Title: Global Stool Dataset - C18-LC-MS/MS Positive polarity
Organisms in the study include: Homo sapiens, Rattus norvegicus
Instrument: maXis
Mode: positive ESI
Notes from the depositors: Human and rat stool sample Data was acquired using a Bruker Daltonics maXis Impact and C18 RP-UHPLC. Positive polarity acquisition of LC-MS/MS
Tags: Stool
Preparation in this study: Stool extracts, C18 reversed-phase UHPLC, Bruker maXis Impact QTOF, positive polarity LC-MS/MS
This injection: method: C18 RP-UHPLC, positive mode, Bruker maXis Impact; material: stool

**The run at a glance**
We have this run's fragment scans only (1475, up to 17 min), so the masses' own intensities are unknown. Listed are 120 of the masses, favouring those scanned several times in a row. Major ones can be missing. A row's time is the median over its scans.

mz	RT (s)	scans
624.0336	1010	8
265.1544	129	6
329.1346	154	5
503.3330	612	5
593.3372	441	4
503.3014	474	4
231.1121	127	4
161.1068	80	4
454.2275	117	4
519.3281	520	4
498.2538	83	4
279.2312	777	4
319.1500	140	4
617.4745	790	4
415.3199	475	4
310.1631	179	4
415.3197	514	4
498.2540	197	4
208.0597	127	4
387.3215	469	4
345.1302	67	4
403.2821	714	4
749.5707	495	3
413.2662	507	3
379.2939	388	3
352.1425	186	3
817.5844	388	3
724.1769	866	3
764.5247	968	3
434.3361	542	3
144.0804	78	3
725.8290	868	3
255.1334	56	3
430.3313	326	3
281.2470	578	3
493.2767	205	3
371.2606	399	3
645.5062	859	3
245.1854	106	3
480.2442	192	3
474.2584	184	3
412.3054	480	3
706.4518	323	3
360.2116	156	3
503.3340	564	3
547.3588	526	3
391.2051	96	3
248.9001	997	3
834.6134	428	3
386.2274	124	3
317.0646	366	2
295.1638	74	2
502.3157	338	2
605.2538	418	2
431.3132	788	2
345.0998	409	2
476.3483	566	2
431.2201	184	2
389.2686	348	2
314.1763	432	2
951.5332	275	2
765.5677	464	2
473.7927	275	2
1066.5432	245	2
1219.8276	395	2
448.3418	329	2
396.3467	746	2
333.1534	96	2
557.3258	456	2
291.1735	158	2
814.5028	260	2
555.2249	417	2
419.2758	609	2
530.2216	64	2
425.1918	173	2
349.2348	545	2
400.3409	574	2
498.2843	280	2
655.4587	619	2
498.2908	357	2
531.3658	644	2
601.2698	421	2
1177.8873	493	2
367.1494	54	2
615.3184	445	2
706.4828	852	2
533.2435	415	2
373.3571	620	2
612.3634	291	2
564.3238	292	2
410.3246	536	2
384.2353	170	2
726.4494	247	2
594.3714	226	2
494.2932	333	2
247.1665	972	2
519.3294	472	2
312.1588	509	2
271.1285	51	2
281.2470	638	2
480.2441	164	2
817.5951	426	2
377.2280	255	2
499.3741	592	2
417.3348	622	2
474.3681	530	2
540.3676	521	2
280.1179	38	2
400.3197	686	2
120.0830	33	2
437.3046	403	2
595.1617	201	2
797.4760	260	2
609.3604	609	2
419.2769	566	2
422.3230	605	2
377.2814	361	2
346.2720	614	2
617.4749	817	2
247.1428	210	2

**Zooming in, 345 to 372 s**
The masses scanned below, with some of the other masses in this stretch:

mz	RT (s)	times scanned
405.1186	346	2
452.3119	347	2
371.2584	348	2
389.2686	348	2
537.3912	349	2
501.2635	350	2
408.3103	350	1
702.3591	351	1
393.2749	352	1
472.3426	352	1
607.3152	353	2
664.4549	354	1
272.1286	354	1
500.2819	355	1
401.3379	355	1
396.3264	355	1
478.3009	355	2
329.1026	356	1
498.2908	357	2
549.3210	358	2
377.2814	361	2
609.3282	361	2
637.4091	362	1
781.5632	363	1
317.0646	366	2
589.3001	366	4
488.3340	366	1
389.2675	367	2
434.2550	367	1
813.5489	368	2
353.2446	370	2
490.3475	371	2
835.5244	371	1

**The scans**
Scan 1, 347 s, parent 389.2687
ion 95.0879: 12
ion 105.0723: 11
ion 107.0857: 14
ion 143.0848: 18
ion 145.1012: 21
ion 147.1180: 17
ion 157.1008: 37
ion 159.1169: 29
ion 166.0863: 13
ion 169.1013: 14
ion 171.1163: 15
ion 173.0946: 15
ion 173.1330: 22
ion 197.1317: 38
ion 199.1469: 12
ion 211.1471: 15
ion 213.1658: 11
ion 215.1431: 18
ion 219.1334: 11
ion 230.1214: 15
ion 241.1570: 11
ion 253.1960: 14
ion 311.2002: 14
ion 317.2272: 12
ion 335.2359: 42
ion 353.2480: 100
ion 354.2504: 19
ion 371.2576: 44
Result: The ion is C24H37O4+. (p = 0.97).
Assigned peaks: 107.0857: C8H11+; 143.0848: C11H11+; 145.1012: C11H13+; 147.1180: C11H15+; 157.1008: C12H13+; 159.1169: C12H15+; 169.1013: C13H13+; 171.1163: C13H15+; 173.0946: C12H13O+; 173.1330: C13H17+; 197.1317: C15H17+; 199.1469: C15H19+; 211.1471: C16H19+; 213.1658: C16H21+; 215.1431: C15H19O+; 241.1570: C17H21O+; 253.1960: C19H25+; 311.2002: C21H27O2+; 317.2272: C24H29+; 335.2359: C24H31O+ loss of 3 H2O; 353.2480: C24H33O2+ loss of 2 H2O; 371.2576: C24H35O3+ loss of H2O

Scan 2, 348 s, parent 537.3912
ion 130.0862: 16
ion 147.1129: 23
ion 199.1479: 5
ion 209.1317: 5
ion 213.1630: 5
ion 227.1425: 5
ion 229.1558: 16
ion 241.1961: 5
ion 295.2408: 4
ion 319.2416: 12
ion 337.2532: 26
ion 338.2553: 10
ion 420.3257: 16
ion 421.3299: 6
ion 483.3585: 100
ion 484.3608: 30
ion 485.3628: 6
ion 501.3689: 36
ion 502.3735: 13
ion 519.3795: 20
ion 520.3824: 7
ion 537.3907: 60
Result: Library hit: Lys-CA; C30H52N2O6; [M+H]+; CC(CCC(=O)NC(CCCCN)C(=O)O)C1CCC2C3C(O)CC4CC(O)CCC4(C)C3CC(O)C12C.
Assigned peaks: 130.0862: C6H12NO2+ (*C(CCCCN)C(=O)O); 147.1129: C6H15N2O2+ (*NC(CCCCN)C(=O)O); 199.1479: C15H19+; 209.1317: C16H17+; 213.1630: C16H21+; 227.1425: C16H19O+; 241.1961: C18H25+; 420.3257: C29H42NO+; 483.3585: C30H47N2O3+ loss of 3 H2O; 501.3689: C30H49N2O4+ loss of 2 H2O; 519.3795: C30H51N2O5+ loss of H2O; 537.3907: precursor

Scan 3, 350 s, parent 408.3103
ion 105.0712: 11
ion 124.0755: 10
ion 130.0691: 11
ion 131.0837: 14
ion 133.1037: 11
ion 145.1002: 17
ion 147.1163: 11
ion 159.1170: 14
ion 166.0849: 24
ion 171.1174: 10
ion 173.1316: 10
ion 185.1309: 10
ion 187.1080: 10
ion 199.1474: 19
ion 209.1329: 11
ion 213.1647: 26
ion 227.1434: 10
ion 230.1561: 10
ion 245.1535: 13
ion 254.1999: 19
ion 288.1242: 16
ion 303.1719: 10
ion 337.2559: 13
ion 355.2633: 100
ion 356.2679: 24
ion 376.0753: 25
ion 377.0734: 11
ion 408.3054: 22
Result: Tentative composition C24H42NO4+. (p = 0.84).
Assigned peaks: 105.0712: C8H9+; 131.0837: C10H11+; 145.1002: C11H13+; 147.1163: C11H15+; 159.1170: C12H15+; 166.0849: C9H12NO2+; 171.1174: C13H15+; 173.1316: C13H17+; 185.1309: C14H17+; 199.1474: C15H19+; 209.1329: C16H17+; 213.1647: C16H21+; 337.2559: C24H33O+; 355.2633: C24H35O2+ loss of 2 H2O + NH3; 408.3054: precursor

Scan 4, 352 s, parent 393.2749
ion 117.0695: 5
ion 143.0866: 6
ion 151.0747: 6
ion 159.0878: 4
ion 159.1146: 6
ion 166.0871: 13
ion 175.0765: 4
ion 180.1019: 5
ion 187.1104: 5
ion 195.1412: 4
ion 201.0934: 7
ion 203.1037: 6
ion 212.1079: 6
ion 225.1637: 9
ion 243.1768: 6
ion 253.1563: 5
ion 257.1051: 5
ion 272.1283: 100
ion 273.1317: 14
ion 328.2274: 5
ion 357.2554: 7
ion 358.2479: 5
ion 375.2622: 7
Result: Candidate ion formulas, none certain: C22H37N2O4+ 0.50. If right, neutral C22H36N2O4, [M+H]+. Assuming C22H37N2O4+: assigned ions: 375.2622 C22H35N2O3+, 357.2554 C22H33N2O2+, 328.2274 C21H30NO2+, 253.1563 C13H21N2O3+, 243.1768 C17H23O+, 212.1079 C14H14NO+, 203.1037 C8H15N2O4+, 187.1104 C13H15O+, 180.1019 C10H14NO2+, 175.0765 C11H11O2+, 166.0871 C9H12NO2+, 151.0747 C9H11O2+, 143.0866 C11H11+, 117.0695 C9H9+.

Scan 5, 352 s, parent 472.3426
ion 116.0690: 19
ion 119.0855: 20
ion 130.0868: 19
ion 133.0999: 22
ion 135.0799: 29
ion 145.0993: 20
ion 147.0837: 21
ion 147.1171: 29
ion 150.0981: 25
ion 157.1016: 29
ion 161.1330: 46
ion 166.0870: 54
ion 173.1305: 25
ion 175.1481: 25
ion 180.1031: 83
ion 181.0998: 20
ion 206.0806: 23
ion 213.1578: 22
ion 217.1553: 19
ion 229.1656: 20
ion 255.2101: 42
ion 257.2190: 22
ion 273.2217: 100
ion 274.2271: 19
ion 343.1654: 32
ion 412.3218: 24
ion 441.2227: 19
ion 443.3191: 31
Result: Tentative composition C29H46NO4+. A better scan would help confirm this. (p = 0.78).
Assigned peaks: 116.0690: C5H10NO2+; 119.0855: C9H11+; 130.0868: C6H12NO2+; 133.0999: C10H13+; 135.0799: C9H11O+; 145.0993: C11H13+; 147.1171: C11H15+; 157.1016: C12H13+; 161.1330: C12H17+; 166.0870: C9H12NO2+; 173.1305: C13H17+; 175.1481: C13H19+; 180.1031: C10H14NO2+; 181.0998: C14H13+; 206.0806: C11H12NO3+; 255.2101: C19H27+; 273.2217: C19H29O+; 412.3218: C27H42NO2+ loss of C2H4O2; 443.3191: C28H43O4+ loss of CH3N

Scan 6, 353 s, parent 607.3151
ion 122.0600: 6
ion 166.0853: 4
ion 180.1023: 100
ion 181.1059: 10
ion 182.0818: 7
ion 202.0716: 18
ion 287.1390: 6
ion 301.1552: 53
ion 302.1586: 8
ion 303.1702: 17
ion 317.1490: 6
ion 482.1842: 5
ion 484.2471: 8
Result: Likely formula C33H42N4O7 ([M+H]+, ion C33H43N4O7+). (p = 0.83). Likely class: Tetrapyrroles and derivatives.
Assigned peaks: 122.0600: C7H8NO+; 166.0853: C9H12NO2+; 180.1023: C10H14NO2+; 182.0818: C9H12NO3+; 202.0716: C8H12NO5+; 287.1390: C16H19N2O3+; 317.1490: C17H21N2O4+

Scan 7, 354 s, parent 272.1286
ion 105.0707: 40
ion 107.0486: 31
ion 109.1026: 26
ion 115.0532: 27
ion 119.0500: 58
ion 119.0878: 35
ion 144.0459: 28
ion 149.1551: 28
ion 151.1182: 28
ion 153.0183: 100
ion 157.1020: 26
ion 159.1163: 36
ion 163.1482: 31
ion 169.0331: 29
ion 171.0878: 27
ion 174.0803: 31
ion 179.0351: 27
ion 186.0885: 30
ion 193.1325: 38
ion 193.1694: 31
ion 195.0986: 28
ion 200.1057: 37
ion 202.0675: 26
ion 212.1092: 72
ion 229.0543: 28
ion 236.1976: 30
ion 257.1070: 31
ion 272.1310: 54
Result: Tentative composition C16H18NO3+. A better scan would help confirm this.

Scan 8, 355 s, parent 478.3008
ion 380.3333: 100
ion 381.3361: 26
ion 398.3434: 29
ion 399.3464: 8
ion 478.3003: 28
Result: Tentative composition C27H44NO4S+. (p = 0.63). Likely class: Steroids and steroid derivatives.
Assigned peaks: 380.3333: C27H42N+ loss of H2O4S; 398.3434: C27H44NO+ loss of SO3; 478.3003: precursor

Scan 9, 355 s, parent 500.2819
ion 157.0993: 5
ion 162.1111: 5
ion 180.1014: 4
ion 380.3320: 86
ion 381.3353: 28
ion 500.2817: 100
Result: Tentative composition C27H43NNaO4S+. (p = 0.64).
Candidates for C27H43NO4S [M+Na]+, with the chance of each: CC1CCC2C(C)C3C(CC4C5CC=C6CC(OS(=O)(=O)O)CCC6(C)C5CCC43C)N2C1 (in silico): 0.12; other: 0.88
Assigned peaks: 162.1111: C7H16NO3+; 180.1014: C10H14NO2+; 380.3320: C25H43NNa+; 500.2817: precursor

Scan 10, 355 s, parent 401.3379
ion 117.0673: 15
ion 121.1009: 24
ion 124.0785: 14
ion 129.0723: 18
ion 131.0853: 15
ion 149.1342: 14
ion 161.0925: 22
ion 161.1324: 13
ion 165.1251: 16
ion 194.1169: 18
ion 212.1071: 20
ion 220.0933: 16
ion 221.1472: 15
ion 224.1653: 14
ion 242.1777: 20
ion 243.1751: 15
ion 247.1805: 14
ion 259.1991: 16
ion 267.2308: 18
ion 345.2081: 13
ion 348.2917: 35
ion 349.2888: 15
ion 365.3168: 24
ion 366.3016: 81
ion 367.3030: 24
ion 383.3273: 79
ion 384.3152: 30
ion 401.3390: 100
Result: Tentative composition C22H45N2O4+. A better scan would help confirm this. (p = 0.78).
Candidates for C22H41NO4 [M+NH4]+, with the chance of each: CCCCCCCCC=CCCCCCCCC(=O)NC(CO)C(=O)OC: 0.16; other: 0.84
Assigned peaks: 117.0673: C4H9N2O2+; 121.1009: C9H13+; 131.0853: C10H11+; 161.0925: C6H13N2O3+; 161.1324: C12H17+; 194.1169: C11H16NO2+; 221.1472: C9H21N2O4+; 259.1991: C13H27N2O3+; 267.2308: C17H31O2+; 348.2917: C22H38NO2+ loss of 2 H2O + NH3; 365.3168: C22H41N2O2+ loss of 2 H2O; 366.3016: C22H40NO3+ loss of H2O + NH3; 383.3273: C22H43N2O3+ loss of H2O; 401.3390: precursor

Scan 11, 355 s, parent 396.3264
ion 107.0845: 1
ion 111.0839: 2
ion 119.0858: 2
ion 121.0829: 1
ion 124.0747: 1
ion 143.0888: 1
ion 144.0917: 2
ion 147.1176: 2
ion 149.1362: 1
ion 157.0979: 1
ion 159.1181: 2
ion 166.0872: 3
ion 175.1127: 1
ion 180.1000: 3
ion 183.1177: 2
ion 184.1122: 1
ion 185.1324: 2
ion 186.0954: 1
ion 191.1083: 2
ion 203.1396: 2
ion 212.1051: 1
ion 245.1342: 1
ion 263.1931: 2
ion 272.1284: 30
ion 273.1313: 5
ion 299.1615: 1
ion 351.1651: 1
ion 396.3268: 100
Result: Tentative composition C27H42NO+. This ion alone may not settle the call.

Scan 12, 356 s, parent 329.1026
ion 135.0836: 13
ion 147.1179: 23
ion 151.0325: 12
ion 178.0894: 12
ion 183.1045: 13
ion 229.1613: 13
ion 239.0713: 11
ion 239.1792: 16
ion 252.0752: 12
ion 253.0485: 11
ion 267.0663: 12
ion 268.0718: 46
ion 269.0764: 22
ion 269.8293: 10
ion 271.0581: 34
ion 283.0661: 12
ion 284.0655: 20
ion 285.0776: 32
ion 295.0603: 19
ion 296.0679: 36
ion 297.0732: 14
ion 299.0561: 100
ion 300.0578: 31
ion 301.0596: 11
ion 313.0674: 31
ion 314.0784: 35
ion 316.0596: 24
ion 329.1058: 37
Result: Likely formula C18H16O6 ([M+H]+, ion C18H17O6+). (p = 0.84).
Candidates for C18H16O6 [M+H]+, with the chance of each: 4'-Hydroxy-5,6,7-trimethoxyflavone, COc1cc2oc(-c3ccc(O)cc3)cc(=O)c2c(OC)c1OC: 0.07; 6-hydroxy-2-(2,3,4-trimethoxyphenyl)chromen-4-one, COc1ccc(-c2cc(=O)c3cc(O)ccc3o2)c(OC)c1OC: 0.05; 7-Hydroxy-2-(3,4,5-trimethoxyphenyl)-4H-chromen-4-one, COc1cc(-c2cc(=O)c3ccc(O)cc3o2)cc(OC)c1OC: 0.04; other: 0.84
Assigned peaks: 239.0713: C15H11O3+ loss of C3H6O3; 253.0485: C15H9O4+ loss of C3H8O2; 267.0663: C16H11O4+ loss of C2H6O2; 271.0581: C15H11O5+ loss of C3H6O; 285.0776: C16H13O5+ loss of C2H4O; 295.0603: C17H11O5+; 299.0561: C16H11O6+ loss of C2H6; 313.0674: C17H13O6+ loss of CH4

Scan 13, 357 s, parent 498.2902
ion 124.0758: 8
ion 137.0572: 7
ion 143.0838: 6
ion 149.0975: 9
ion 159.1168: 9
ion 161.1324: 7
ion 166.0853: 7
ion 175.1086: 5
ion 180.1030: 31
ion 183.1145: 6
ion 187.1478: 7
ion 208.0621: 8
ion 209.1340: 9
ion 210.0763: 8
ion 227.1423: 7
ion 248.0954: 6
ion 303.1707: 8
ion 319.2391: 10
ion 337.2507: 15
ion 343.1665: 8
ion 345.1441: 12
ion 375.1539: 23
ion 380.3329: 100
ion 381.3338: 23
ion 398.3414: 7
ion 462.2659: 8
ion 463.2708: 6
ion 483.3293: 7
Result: Tentative composition C26H44NO6S+. Much of the strong signal is not assigned to this ion.

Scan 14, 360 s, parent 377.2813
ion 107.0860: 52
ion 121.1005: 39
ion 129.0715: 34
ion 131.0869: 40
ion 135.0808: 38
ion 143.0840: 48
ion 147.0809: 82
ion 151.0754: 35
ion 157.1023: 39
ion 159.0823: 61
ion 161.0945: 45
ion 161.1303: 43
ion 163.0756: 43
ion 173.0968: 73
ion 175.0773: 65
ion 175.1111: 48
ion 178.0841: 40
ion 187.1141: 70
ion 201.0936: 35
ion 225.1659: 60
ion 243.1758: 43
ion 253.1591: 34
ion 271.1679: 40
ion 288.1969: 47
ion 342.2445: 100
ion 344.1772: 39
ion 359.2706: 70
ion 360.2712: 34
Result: Tentative composition C22H37N2O3+. A better scan would help confirm this. (p = 0.73).
Assigned peaks: 107.0860: C8H11+; 121.1005: C9H13+; 129.0715: C10H9+; 131.0869: C10H11+; 135.0808: C9H11O+; 143.0840: C11H11+; 147.0809: C10H11O+; 151.0754: C9H11O2+; 157.1023: C12H13+; 161.0945: C11H13O+; 163.0756: C10H11O2+; 173.0968: C12H13O+; 175.1111: C12H15O+; 178.0841: C10H12NO2+; 243.1758: C17H23O+; 288.1969: C18H26NO2+ loss of C4H11NO; 342.2445: C22H32NO2+ loss of H2O + NH3; 359.2706: C22H35N2O2+ loss of H2O

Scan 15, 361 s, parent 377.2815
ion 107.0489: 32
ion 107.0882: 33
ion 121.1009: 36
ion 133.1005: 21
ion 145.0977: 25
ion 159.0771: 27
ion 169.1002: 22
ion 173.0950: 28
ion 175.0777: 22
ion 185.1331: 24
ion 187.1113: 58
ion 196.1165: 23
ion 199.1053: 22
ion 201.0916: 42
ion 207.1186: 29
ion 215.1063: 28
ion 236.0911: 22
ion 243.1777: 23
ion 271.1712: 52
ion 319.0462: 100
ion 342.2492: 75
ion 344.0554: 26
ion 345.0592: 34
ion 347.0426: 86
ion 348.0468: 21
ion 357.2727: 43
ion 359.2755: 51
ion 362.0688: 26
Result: Tentative composition C22H37N2O3+. A better scan would help confirm this.

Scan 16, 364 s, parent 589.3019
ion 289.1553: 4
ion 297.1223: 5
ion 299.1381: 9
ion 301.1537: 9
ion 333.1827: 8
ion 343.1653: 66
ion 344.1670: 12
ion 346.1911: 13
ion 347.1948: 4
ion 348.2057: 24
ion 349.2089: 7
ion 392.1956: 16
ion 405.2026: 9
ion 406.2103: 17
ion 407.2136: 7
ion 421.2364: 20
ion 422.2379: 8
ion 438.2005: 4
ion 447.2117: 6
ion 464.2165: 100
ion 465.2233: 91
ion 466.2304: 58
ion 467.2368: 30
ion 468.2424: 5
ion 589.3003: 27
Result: Likely formula C33H40N4O6 ([M+H]+, ion C33H41N4O6+). (p = 0.98).
Candidates for C33H40N4O6 [M+H]+, with the chance of each: C=CC1=C(C)C(CC2=NC(=Cc3[nH]c(CC4NC(=O)C(C)=C4CC)c(C)c3CCC(=O)O)C(CCC(=O)O)=C2C)NC1=O: 0.50; other: 0.50
Assigned peaks: 346.1911: C22H24N3O+; 348.2057: C22H26N3O+; 406.2103: C24H28N3O3+; 447.2117: C28H31O5+; 465.2233: C28H33O6+; 466.2304: C26H32N3O5+; 589.3003: precursor

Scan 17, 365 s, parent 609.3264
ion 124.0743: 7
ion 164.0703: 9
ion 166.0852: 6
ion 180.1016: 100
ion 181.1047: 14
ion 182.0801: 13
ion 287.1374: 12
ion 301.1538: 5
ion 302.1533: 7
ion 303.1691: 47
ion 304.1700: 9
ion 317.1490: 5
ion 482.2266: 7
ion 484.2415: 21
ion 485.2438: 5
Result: Likely formula C33H44N4O7 ([M+H]+, ion C33H45N4O7+). (p = 0.83). Likely class: Tetrapyrroles and derivatives.
Assigned peaks: 164.0703: C9H10NO2+; 166.0852: C9H12NO2+; 180.1016: C10H14NO2+; 182.0801: C9H12NO3+; 301.1538: C17H21N2O3+; 302.1533: C21H20NO+; 317.1490: C17H21N2O4+; 484.2415: C26H34N3O6+

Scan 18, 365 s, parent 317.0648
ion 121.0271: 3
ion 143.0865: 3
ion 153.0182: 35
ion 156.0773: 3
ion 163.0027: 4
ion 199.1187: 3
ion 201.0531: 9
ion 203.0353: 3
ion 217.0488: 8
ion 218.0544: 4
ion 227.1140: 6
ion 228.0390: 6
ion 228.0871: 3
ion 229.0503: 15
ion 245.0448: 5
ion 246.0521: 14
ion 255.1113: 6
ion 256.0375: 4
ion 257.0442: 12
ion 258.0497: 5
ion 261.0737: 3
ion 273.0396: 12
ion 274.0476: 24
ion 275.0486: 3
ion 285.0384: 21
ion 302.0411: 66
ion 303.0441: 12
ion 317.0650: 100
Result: The ion is C16H13O7+. (p = 1.00). Likely class: Flavonoids.
Assigned peaks: 121.0271: C7H5O2+; 153.0182: C7H5O4+; 201.0531: C12H9O3+; 203.0353: C11H7O4+; 217.0488: C12H9O4+; 229.0503: C13H9O4+ loss of C3H4O3; 245.0448: C13H9O5+ loss of C3H4O2; 257.0442: C14H9O5+ loss of C2H4O2; 261.0737: C14H13O5+ loss of C2O2; 273.0396: C14H9O6+ loss of C2H4O; 285.0384: C15H9O6+ loss of CH4O; 317.0650: precursor

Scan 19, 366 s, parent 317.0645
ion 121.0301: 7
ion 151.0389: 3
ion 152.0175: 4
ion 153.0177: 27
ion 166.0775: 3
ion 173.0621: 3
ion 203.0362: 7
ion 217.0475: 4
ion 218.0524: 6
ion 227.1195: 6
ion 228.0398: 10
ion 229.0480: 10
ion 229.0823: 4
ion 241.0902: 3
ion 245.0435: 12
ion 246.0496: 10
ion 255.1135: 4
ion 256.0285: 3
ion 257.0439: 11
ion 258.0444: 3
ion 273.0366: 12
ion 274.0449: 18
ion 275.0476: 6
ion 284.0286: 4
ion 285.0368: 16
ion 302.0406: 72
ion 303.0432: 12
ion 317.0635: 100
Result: The ion is C16H13O7+. (p = 1.00).
Assigned peaks: 121.0301: C7H5O2+; 151.0389: C8H7O3+; 153.0177: C7H5O4+; 217.0475: C12H9O4+; 229.0480: C13H9O4+ loss of C3H4O3; 245.0435: C13H9O5+ loss of C3H4O2; 257.0439: C14H9O5+ loss of C2H4O2; 273.0366: C14H9O6+ loss of C2H4O; 285.0368: C15H9O6+ loss of CH4O; 317.0635: precursor

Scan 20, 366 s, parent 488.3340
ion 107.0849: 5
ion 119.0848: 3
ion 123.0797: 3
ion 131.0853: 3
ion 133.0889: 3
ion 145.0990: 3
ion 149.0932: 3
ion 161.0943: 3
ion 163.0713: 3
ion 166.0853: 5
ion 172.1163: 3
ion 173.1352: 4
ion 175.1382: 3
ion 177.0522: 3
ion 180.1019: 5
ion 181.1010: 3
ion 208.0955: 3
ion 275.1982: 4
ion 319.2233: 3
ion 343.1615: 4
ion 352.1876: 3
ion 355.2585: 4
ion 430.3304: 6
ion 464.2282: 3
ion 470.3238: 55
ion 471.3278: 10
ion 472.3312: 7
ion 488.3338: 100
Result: Tentative composition C29H46NO5+. A better scan would help confirm this. (p = 0.77).
Assigned peaks: 107.0849: C8H11+; 119.0848: C9H11+; 123.0797: C8H11O+; 131.0853: C10H11+; 145.0990: C11H13+; 161.0943: C11H13O+; 166.0853: C9H12NO2+; 180.1019: C10H14NO2+; 181.1010: C14H13+; 208.0955: C11H14NO3+; 275.1982: C18H27O2+; 319.2233: C20H31O3+; 355.2585: C24H35O2+; 430.3304: C27H44NO3+ loss of C2H2O2; 470.3238: C29H44NO4+ loss of H2O; 488.3338: precursor

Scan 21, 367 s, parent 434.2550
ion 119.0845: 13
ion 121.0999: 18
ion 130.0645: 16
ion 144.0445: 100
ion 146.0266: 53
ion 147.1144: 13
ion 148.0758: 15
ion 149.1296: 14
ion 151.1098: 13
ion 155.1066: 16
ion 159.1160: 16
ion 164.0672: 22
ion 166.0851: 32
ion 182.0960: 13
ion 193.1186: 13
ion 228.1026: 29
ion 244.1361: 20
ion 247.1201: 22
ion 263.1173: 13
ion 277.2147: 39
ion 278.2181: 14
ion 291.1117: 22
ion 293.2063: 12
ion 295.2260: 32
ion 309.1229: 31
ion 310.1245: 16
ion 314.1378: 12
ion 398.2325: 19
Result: Tentative composition C24H36NO6+. (p = 0.54).
Assigned peaks: 119.0845: C9H11+; 121.0999: C9H13+; 130.0645: C9H8N+; 144.0445: C9H6NO+; 148.0758: C9H10NO+; 151.1098: C10H15O+; 155.1066: C9H15O2+; 159.1160: C12H15+; 166.0851: C9H12NO2+; 182.0960: C13H12N+; 228.1026: C14H14NO2+; 277.2147: C18H29O2+; 295.2260: C18H31O3+; 310.1245: C15H20NO6+; 398.2325: C24H32NO4+ loss of 2 H2O

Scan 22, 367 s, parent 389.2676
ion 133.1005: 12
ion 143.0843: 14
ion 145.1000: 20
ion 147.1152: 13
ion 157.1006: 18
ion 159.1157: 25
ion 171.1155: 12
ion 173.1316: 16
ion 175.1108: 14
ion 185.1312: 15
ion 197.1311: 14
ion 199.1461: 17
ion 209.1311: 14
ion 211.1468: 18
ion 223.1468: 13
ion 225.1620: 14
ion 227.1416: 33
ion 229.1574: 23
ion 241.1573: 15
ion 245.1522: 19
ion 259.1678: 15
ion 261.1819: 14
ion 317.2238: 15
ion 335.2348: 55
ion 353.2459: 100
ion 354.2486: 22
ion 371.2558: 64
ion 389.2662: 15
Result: The ion is C24H37O4+. (p = 1.00). Likely class: Steroids and steroid derivatives.
Assigned peaks: 133.1005: C10H13+; 143.0843: C11H11+; 145.1000: C11H13+; 147.1152: C11H15+; 157.1006: C12H13+; 159.1157: C12H15+; 171.1155: C13H15+; 173.1316: C13H17+; 175.1108: C12H15O+; 185.1312: C14H17+; 197.1311: C15H17+; 199.1461: C15H19+; 209.1311: C16H17+; 211.1468: C16H19+; 225.1620: C17H21+; 227.1416: C16H19O+; 229.1574: C16H21O+; 241.1573: C17H21O+; 245.1522: C16H21O2+; 259.1678: C17H23O2+; 261.1819: C17H25O2+; 317.2238: C24H29+; 335.2348: C24H31O+ loss of 3 H2O; 353.2459: C24H33O2+ loss of 2 H2O; 371.2558: C24H35O3+ loss of H2O; 389.2662: precursor

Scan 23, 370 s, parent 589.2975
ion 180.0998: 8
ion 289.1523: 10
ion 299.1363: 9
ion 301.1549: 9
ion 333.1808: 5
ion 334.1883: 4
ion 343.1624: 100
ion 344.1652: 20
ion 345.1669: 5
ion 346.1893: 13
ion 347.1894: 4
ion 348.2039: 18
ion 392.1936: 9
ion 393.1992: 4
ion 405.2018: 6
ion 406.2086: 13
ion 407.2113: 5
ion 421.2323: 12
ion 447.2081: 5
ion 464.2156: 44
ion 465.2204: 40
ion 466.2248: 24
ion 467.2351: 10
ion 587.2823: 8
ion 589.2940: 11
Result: Likely formula C33H40N4O6 ([M+H]+, ion C33H41N4O6+). A better scan would help confirm this. (p = 0.70).
Candidates for C33H40N4O6 [M+H]+, with the chance of each: C=CC1=C(C)C(CC2=NC(=Cc3[nH]c(CC4NC(=O)C(C)=C4CC)c(C)c3CCC(=O)O)C(CCC(=O)O)=C2C)NC1=O: 0.30; C=CC1=C(C)C(=O)NC1CC1=NC(=Cc2[nH]c(CC3NC(=O)C(CC)=C3C)c(C)c2CCC(=O)O)C(CCC(=O)O)=C1C: 0.05; other: 0.65
Assigned peaks: 346.1893: C22H24N3O+; 447.2081: C30H27N2O2+; 464.2156: C26H30N3O5+; 465.2204: C30H29N2O3+; 466.2248: C27H32NO6+; 467.2351: C30H31N2O3+

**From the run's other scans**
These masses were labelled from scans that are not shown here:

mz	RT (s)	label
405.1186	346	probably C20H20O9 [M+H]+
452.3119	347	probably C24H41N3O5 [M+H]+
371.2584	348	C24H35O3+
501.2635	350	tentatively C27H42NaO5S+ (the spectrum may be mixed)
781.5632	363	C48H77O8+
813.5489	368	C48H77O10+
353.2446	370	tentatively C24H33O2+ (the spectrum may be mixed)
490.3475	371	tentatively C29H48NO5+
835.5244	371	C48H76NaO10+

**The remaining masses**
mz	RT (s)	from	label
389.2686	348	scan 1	C24H37O4+
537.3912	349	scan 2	putatively Lys-CA, C30H52N2O6 [M+H]+
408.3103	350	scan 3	tentatively C24H42NO4+
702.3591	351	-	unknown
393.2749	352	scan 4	unknown
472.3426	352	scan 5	tentatively C29H46NO4+
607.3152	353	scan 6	probably C33H42N4O7 [M+H]+
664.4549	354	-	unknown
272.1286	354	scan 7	tentatively C16H18NO3+
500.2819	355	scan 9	tentatively C27H43NNaO4S+
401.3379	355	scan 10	tentatively C22H45N2O4+
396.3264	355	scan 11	tentatively C27H42NO+
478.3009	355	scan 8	tentatively C27H44NO4S+
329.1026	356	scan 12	probably C18H16O6 [M+H]+
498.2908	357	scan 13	tentatively C26H44NO6S+ (the spectrum may be mixed)
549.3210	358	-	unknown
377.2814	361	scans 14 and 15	tentatively C22H37N2O3+
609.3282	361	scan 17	probably C33H44N4O7 [M+H]+
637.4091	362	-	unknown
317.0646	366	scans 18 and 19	C16H13O7+
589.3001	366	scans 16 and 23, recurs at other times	probably C33H40N4O6 [M+H]+ (perhaps background, or a peak's tail)
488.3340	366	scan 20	tentatively C29H46NO5+
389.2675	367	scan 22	C24H37O4+
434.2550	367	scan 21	tentatively C24H36NO6+